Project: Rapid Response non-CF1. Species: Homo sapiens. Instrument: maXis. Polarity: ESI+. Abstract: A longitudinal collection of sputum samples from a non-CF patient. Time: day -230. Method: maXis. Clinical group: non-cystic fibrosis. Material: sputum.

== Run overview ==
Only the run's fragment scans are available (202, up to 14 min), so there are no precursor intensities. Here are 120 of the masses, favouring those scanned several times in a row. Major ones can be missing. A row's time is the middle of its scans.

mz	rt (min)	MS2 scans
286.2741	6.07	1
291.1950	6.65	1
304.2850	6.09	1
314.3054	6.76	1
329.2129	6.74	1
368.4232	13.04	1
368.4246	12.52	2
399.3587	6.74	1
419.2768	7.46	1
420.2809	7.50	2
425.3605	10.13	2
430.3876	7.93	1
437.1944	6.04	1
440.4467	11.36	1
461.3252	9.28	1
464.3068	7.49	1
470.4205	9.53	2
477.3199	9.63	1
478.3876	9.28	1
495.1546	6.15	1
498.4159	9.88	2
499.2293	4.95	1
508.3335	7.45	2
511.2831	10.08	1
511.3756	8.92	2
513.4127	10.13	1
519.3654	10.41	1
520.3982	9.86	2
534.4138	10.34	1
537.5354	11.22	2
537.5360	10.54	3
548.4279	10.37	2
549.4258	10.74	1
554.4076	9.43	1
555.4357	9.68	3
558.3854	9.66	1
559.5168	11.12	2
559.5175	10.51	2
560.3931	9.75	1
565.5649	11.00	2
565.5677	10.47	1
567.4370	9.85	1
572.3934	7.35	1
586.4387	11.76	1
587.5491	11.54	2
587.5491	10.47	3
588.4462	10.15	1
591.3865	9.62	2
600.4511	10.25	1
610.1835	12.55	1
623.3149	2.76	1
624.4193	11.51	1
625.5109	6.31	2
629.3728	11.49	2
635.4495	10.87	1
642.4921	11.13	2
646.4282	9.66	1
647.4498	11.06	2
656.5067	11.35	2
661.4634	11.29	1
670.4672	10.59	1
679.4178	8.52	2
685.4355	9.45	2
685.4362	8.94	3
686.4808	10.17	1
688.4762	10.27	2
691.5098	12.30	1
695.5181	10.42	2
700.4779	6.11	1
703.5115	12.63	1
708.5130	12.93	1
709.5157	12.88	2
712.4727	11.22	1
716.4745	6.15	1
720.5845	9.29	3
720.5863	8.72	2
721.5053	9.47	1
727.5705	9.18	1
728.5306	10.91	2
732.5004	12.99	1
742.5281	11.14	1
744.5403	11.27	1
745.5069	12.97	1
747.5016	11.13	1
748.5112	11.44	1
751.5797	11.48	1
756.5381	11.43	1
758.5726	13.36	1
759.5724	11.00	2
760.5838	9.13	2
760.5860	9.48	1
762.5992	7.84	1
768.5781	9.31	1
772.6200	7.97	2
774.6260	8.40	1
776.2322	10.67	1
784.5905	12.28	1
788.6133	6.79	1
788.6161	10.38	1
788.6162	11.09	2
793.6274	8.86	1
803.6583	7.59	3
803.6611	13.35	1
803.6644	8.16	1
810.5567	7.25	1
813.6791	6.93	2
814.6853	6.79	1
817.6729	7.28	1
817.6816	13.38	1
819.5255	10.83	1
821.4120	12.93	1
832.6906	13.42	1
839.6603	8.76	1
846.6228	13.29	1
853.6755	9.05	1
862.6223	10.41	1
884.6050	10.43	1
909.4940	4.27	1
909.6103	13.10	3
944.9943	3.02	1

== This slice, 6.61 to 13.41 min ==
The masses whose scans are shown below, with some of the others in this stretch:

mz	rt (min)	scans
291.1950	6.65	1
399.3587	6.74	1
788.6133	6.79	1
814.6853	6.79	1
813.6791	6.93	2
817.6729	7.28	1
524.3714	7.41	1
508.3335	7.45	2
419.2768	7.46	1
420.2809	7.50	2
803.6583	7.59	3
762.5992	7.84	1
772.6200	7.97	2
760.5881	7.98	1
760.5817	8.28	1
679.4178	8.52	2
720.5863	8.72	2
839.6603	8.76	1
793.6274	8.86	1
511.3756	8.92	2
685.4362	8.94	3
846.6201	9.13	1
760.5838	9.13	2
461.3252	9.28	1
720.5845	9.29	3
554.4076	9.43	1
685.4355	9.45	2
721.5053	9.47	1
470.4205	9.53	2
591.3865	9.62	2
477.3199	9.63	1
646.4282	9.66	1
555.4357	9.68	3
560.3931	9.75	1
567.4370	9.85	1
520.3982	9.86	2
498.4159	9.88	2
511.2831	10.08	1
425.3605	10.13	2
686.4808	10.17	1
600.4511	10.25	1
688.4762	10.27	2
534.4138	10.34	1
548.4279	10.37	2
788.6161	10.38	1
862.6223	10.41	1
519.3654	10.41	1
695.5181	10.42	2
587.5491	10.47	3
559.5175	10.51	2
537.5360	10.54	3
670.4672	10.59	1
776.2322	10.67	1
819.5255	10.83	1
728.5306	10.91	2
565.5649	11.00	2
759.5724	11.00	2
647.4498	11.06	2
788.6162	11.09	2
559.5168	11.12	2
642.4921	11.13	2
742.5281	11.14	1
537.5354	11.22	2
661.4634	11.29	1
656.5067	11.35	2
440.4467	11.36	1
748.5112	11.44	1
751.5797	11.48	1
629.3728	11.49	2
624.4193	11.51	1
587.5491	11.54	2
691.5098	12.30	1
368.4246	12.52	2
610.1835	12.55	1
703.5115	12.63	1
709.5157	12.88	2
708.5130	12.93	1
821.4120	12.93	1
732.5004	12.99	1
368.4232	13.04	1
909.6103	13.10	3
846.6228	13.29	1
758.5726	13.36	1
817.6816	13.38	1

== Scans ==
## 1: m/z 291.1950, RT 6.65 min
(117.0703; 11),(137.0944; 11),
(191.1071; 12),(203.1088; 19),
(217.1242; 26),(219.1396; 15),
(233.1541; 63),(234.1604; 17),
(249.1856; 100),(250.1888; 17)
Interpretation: Ion formula C18H27O3+; adduct and structure open.
Candidates, with the chance of each: COC(=O)CC(O)c1cc(C(C)(C)C)c(O)c(C(C)(C)C)c1 as [M+H-H2O]+ (8%) | 1-(3,5-ditert-butyl-4-hydroxyphenyl)butane-1,3-dione, CC(=O)CC(=O)c1cc(C(C)(C)C)c(O)c(C(C)(C)C)c1 as [M+H]+ (5%) | other (87%)
Peaks: 249.1856 C16H25O2+ (loss of C2H2O) | 233.1541 C15H21O2+ (loss of C3H6O) | 191.1071 C12H15O2+ (loss of C6H12O) | 117.0703 C9H9+ (loss of C9H18O3)

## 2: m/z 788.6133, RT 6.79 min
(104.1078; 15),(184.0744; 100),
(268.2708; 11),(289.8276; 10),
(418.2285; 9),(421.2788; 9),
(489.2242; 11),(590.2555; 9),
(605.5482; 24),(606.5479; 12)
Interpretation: Ion formula probably C44H87NO8P+.
Peaks: 605.5482 C39H73O4+ (loss of C5H14NO4P)

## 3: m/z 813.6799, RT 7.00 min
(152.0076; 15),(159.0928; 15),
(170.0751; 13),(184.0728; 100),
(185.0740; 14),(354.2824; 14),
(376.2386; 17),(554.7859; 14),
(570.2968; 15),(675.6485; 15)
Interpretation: Likely the lipid SM 42:2;O2 (C47H93N2O6P, [M+H]+).
Peaks: 675.6485 C40H88N2O3P+ (loss of C7H6O3)

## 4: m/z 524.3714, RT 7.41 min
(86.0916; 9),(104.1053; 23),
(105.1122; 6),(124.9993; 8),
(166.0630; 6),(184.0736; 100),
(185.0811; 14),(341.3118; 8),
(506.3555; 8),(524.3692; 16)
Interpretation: Ion formula C26H55NO7P+; adduct and structure open. Likely class: Glycerophospholipids.
Peaks: 524.3692 precursor | 185.0811 C9H13O4+ | 166.0630 C5H13NO3P+ | 124.9993 C2H6O4P+

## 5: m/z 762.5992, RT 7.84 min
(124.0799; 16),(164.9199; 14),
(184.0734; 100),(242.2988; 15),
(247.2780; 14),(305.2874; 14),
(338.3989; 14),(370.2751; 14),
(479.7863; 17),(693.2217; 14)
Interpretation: Likely the lipid PC 34:0 (C42H84NO8P, [M+H]+).

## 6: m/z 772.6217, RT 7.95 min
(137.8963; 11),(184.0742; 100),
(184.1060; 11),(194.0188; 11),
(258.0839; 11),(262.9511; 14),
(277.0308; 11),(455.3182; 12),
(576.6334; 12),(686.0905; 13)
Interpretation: Ion formula probably C44H87NO7P+.

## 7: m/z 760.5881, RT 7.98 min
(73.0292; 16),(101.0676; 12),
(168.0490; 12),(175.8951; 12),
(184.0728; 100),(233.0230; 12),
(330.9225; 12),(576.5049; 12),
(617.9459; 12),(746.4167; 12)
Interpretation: Likely the lipid PC 34:1 (C42H82NO8P, [M+H]+).

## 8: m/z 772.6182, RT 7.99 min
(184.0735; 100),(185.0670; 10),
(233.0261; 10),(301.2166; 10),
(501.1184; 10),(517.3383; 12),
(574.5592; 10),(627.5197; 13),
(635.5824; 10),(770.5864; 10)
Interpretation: Ion formula probably C44H87NO7P+.
Peaks: 301.2166 C20H29O2+

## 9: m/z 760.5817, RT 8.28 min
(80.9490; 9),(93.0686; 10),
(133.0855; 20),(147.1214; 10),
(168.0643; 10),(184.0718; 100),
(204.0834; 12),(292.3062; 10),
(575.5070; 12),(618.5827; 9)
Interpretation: [M+H]+ of PC 34:1, C42H82NO8P.
Peaks: 618.5827 C40H76NO3+ (loss of C2H7O5P) | 575.5070 C40H65NO+• | 168.0643 C8H10NO3+

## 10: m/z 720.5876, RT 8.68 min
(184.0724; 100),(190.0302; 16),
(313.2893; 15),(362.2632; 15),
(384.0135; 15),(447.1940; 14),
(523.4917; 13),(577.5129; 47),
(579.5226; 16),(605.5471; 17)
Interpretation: Tentatively the lipid PC O-32:0 (C40H82NO7P, [M+H]+).
Peaks: 605.5471 C39H73O4+ | 313.2893 C23H37+

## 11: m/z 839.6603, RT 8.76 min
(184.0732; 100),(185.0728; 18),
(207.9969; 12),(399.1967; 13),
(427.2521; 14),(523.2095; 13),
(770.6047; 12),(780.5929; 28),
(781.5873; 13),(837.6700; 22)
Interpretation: Ion formula probably C48H92N2O7P+. Another ion of the same compound would help confirm this.
Peaks: 781.5873 C44H82N2O7P+ (loss of C4H10) | 780.5929 C45H83NO7P+ (loss of C3H9N) | 770.6047 C44H85NO7P+ (loss of C4H7N)

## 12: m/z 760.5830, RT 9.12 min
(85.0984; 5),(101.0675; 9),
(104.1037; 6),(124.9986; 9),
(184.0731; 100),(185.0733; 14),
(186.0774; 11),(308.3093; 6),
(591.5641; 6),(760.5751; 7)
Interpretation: Likely the lipid PC 34:1 (C42H82NO8P, [M+H]+).

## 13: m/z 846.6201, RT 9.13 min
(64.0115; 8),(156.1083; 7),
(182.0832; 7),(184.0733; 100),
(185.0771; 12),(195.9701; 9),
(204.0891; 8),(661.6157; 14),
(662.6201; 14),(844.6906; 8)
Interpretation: Likely the lipid PS 40:1 (C46H88NO10P, [M+H]+).
Peaks: 662.6201 C39H85NO4P+ (loss of C7H4O6) | 661.6157 C43H81O4+ (loss of C3H8NO6P)

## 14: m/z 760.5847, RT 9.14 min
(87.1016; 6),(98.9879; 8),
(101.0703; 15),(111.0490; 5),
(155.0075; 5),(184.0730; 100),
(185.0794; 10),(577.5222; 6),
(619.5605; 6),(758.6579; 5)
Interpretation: Ion formula C42H83NO8P+; adduct and structure open. Likely class: Glycerophospholipids.

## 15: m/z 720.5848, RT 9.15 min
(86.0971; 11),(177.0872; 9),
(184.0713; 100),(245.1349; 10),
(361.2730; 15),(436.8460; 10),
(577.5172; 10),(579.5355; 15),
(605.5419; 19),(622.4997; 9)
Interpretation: Ion formula probably C40H83NO7P+.

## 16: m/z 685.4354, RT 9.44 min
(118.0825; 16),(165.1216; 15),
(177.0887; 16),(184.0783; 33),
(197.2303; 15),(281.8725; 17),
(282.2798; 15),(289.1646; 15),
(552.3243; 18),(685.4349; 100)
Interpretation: Ion formula probably C42H63NaO4P+. Another ion of the same compound would help confirm this.

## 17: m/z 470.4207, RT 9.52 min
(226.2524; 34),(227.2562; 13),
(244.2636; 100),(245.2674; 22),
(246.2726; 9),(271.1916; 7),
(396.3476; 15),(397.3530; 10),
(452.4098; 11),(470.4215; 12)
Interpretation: Ion C28H56NO4+, likely [M+H]+ of C28H55NO4; structure open. Likely class: Fatty Acyls.
Peaks: 470.4215 precursor | 452.4098 C28H54NO3+ (loss of H2O) | 396.3476 C24H46NO3+ (loss of C4H10O) | 271.1916 C15H27O4+ (loss of C13H29N) | 244.2636 C15H34NO+ | 226.2524 C15H32N+

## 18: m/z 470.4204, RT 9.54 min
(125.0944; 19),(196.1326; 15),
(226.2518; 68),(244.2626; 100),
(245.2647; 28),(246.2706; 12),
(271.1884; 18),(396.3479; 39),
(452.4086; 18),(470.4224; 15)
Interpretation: Ion C28H56NO4+, likely [M+H]+ of C28H55NO4; structure open. Likely class: Fatty Acyls.
Peaks: 470.4224 precursor | 452.4086 C28H54NO3+ (loss of H2O) | 396.3479 C24H46NO3+ (loss of C4H10O) | 271.1884 C15H27O4+ (loss of C13H29N) | 244.2626 C15H34NO+ | 226.2518 C15H32N+ | 196.1326 C11H18NO2+

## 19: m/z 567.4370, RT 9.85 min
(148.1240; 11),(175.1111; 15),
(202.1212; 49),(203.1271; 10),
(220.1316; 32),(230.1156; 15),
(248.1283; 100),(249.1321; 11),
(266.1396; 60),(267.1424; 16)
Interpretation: Ion formula probably C32H59N2O6+.
Peaks: 266.1396 C14H20NO4+ | 248.1283 C14H18NO3+ | 220.1316 C13H18NO2+ | 202.1212 C13H16NO+ | 175.1111 C12H15O+ | 148.1240 C11H16+•

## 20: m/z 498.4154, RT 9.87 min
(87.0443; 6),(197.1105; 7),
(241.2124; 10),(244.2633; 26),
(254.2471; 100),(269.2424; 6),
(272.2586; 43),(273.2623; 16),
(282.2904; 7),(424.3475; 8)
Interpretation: Ion formula probably C29H56NO5+.
Peaks: 272.2586 C16H34NO2+ | 254.2471 C16H32NO+ | 244.2633 C15H34NO+ | 87.0443 C4H7O2+

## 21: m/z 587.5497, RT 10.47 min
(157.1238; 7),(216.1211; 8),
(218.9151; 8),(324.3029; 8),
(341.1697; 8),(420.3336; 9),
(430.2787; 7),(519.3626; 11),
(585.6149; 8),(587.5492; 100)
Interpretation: Ion formula C36H72N2NaO2+; adduct and structure open. Another ion of the same compound would help confirm this.

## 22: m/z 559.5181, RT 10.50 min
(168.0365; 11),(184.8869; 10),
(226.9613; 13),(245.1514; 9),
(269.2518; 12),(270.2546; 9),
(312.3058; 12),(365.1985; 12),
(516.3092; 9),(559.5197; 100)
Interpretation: Ion formula C34H68N2NaO2+; adduct and structure open. Another ion of the same compound would help confirm this.

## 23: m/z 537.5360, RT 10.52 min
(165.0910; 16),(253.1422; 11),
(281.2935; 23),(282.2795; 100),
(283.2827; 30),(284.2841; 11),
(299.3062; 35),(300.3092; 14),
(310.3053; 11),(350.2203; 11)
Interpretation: Ion formula probably C34H69N2O2+.
Candidates for C34H68N2O2 [M+H]+, with the chance of each: N-[2-(hexadecanoylamino)ethyl]hexadecanamide, CCCCCCCCCCCCCCCC(=O)NCCNC(=O)CCCCCCCCCCCCCCC (29%) | 2-hexyl-N-[2-(2-hexyldecanoylamino)ethyl]decanamide, CCCCCCCCC(CCCCCC)C(=O)NCCNC(=O)C(CCCCCC)CCCCCCCC (3%) | other (68%)
Peaks: 299.3062 C18H39N2O+ | 282.2795 C18H36NO+ | 281.2935 C18H37N2+ | 165.0910 C10H13O2+

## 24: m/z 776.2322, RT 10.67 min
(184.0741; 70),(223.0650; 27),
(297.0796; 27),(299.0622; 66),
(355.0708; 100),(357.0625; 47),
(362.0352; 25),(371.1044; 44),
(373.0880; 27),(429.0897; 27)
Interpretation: Reads as siloxane background ion. This scan alone may not settle the call.

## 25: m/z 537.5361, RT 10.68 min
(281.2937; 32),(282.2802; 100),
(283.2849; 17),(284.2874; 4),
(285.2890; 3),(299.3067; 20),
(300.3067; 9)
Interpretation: [M+H]+ of C34H68N2O2; a weak lead is N-[2-(hexadecanoylamino)ethyl]hexadecanamide, CCCCCCCCCCCCCCCC(=O)NCCNC(=O)CCCCCCCCCCCCCCC or something close to it. Likely class: Fatty Acyls.
Peaks: 299.3067 C18H39N2O+ | 282.2802 C18H36NO+ | 281.2937 C18H37N2+

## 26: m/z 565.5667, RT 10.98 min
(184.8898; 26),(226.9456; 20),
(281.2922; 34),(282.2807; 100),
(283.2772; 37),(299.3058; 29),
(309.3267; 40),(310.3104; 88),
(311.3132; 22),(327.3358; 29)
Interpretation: Ion formula probably C36H73N2O2+. Much of the strong signal is not assigned to this ion.

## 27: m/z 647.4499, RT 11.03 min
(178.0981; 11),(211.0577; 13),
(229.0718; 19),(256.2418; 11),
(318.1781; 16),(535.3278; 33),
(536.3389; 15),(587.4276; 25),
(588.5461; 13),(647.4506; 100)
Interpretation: Ion formula probably C36H64NaO8+. Another ion of the same compound would help confirm this.

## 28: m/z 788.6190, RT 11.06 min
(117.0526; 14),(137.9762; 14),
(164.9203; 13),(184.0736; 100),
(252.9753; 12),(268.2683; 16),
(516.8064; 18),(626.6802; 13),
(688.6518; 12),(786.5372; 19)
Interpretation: Ion formula probably C44H87NO8P+.

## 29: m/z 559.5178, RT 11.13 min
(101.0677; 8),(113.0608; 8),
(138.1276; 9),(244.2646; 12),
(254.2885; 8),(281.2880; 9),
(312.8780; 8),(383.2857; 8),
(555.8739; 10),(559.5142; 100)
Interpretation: Ion formula C34H68N2NaO2+; adduct and structure open. Another ion of the same compound would help confirm this.

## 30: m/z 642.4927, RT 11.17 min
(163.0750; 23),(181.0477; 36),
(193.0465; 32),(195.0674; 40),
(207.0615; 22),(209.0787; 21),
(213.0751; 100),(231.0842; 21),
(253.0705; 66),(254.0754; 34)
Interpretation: Ion formula probably C36H68NO8+. This scan alone may not settle the call.

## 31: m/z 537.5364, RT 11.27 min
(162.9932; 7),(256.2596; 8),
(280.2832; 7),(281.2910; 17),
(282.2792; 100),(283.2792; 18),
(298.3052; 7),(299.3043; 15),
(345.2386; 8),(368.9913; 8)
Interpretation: Ion formula probably C34H69N2O2+.
Candidates for C34H68N2O2 [M+H]+, with the chance of each: N-[2-(hexadecanoylamino)ethyl]hexadecanamide, CCCCCCCCCCCCCCCC(=O)NCCNC(=O)CCCCCCCCCCCCCCC (38%) | other (62%)
Peaks: 299.3043 C18H39N2O+ | 282.2792 C18H36NO+

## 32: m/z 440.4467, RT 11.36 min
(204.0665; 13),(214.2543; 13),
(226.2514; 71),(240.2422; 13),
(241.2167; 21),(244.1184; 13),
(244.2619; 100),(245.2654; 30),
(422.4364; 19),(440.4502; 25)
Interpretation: Ion formula probably C28H58NO2+. This scan alone may not settle the call.
Peaks: 440.4502 precursor | 422.4364 C28H56NO+ (loss of H2O) | 244.2619 C15H34NO+ (loss of C13H24O) | 241.2167 C15H29O2+ (loss of C13H29N) | 226.2514 C15H32N+

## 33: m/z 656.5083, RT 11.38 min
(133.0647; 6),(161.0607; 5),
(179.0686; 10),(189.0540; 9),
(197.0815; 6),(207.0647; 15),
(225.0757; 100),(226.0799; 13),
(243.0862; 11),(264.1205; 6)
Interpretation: Ion C37H70NO8+, likely [M+NH4]+ of C37H66O8; structure open. Likely class: Carboxylic acids and derivatives.
Peaks: 243.0862 C11H15O6+ | 225.0757 C11H13O5+ | 207.0647 C11H11O4+ | 197.0815 C10H13O4+ | 189.0540 C11H9O3+ | 133.0647 C9H9O+

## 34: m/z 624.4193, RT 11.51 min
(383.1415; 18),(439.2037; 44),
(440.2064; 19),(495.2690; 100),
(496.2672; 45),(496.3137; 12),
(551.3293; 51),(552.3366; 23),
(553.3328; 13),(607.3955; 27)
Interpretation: Ion formula probably C38H59NO4P+.

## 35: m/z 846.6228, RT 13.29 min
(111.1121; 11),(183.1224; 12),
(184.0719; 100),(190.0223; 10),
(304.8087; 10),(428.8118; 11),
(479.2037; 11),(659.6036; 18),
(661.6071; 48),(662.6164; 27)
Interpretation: Ion C46H89NO10P+, likely [M+H]+ of C46H88NO10P; structure open. Likely class: Glycerophospholipids.
Peaks: 662.6164 C39H85NO4P+ (loss of C7H4O6) | 479.2037 C21H36O10P+

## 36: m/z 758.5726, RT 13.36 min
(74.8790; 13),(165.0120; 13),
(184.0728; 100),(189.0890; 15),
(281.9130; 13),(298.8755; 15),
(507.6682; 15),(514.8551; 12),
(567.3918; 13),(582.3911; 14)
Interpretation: Likely the lipid PC 34:2 (C42H80NO8P, [M+H]+). Much of the strong signal is not assigned to this ion.

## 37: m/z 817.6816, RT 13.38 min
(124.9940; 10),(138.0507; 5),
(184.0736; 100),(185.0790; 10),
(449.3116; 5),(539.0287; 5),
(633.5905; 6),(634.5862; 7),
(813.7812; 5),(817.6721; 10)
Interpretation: Tentatively the lipid PC O-38:2 (C46H90NO7P, [M+NH4]+).
Peaks: 817.6721 precursor | 634.5862 C37H81NO4P+ (loss of C9H13NO3) | 449.3116 C22H46N2O5P+

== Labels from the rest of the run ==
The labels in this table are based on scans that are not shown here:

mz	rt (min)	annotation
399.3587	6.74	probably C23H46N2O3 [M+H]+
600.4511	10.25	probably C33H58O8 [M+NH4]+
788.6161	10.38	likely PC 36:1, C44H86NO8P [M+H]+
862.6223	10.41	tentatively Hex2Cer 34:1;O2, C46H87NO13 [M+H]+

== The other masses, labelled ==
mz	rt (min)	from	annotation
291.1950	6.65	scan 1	C18H27O3+
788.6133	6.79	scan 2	tentatively C44H87NO8P+
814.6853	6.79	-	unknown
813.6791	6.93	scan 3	likely SM 42:2;O2, C47H93N2O6P [M+H]+
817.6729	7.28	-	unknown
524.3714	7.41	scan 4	C26H55NO7P+
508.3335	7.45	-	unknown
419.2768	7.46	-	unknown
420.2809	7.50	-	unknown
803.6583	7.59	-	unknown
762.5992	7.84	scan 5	likely PC 34:0, C42H84NO8P [M+H]+
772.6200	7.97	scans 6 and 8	tentatively C44H87NO7P+
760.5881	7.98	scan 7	likely PC 34:1, C42H82NO8P [M+H]+
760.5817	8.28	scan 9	PC 34:1, C42H82NO8P [M+H]+
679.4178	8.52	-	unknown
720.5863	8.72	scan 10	tentatively PC O-32:0, C40H82NO7P [M+H]+
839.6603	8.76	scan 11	tentatively C48H92N2O7P+
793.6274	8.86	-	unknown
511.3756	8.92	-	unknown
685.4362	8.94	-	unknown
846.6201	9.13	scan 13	likely PS 40:1, C46H88NO10P [M+H]+
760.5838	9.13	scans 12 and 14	likely PC 34:1, C42H82NO8P [M+H]+
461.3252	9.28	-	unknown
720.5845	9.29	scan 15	tentatively C40H83NO7P+
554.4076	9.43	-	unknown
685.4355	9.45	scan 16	tentatively C42H63NaO4P+
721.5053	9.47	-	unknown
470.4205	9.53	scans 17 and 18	probably C28H55NO4 [M+H]+
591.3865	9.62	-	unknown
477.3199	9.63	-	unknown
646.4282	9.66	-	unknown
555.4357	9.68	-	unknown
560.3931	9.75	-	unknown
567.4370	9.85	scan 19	tentatively C32H59N2O6+
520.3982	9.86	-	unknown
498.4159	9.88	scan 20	tentatively C29H56NO5+
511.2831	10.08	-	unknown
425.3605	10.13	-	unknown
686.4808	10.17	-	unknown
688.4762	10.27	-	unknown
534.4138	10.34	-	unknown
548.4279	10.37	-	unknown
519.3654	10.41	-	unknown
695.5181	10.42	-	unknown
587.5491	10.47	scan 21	probably C36H72N2NaO2+
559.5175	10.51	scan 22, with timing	probably [M+Na]+ of the molecule that gives 537.5360 (tentatively N-[2-(hexadecanoylamino)ethyl]hexadecanamide or an isomer), usually a lab contaminant
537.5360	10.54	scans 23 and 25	tentatively N-[2-(hexadecanoylamino)ethyl]hexadecanamide or an isomer, C34H68N2O2 [M+H]+, usually a lab contaminant
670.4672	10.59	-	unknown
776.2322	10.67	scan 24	probably a siloxane background ion
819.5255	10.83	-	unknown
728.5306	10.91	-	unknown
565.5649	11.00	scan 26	tentatively C36H73N2O2+ (the spectrum may be mixed)
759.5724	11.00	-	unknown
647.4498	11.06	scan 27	tentatively C36H64NaO8+
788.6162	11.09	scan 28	tentatively C44H87NO8P+
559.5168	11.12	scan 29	probably C34H68N2NaO2+
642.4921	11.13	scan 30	tentatively C36H68NO8+
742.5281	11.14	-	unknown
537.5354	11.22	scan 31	tentatively C34H69N2O2+
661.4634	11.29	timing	probably [M+Na]+ of the molecule that gives 656.5067 (C37H66O8)
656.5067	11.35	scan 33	probably C37H66O8 [M+NH4]+
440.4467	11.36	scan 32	tentatively C28H58NO2+
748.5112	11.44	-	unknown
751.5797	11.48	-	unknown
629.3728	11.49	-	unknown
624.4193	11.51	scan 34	tentatively C38H59NO4P+
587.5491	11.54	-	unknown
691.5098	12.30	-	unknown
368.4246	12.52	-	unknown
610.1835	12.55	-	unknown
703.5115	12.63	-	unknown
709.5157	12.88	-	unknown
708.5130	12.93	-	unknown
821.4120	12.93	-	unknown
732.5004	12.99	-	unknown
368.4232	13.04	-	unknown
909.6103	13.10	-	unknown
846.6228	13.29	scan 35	probably C46H88NO10P [M+H]+
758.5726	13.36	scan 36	likely PC 34:2, C42H80NO8P [M+H]+ (the spectrum may be mixed)
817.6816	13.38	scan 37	tentatively PC O-38:2, C46H90NO7P [M+NH4]+

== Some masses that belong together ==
- At 10.54 min, 2 masses probably come from one molecule, tentatively N-[2-(hexadecanoylamino)ethyl]hexadecanamide or an isomer (C34H68N2O2), usually a lab contaminant: 537.5360 [M+H]+ and 559.5175 [M+Na]+.
- At 11.35 min, 2 masses probably come from one molecule, C37H66O8: 656.5067 [M+NH4]+ and 661.4634 [M+Na]+.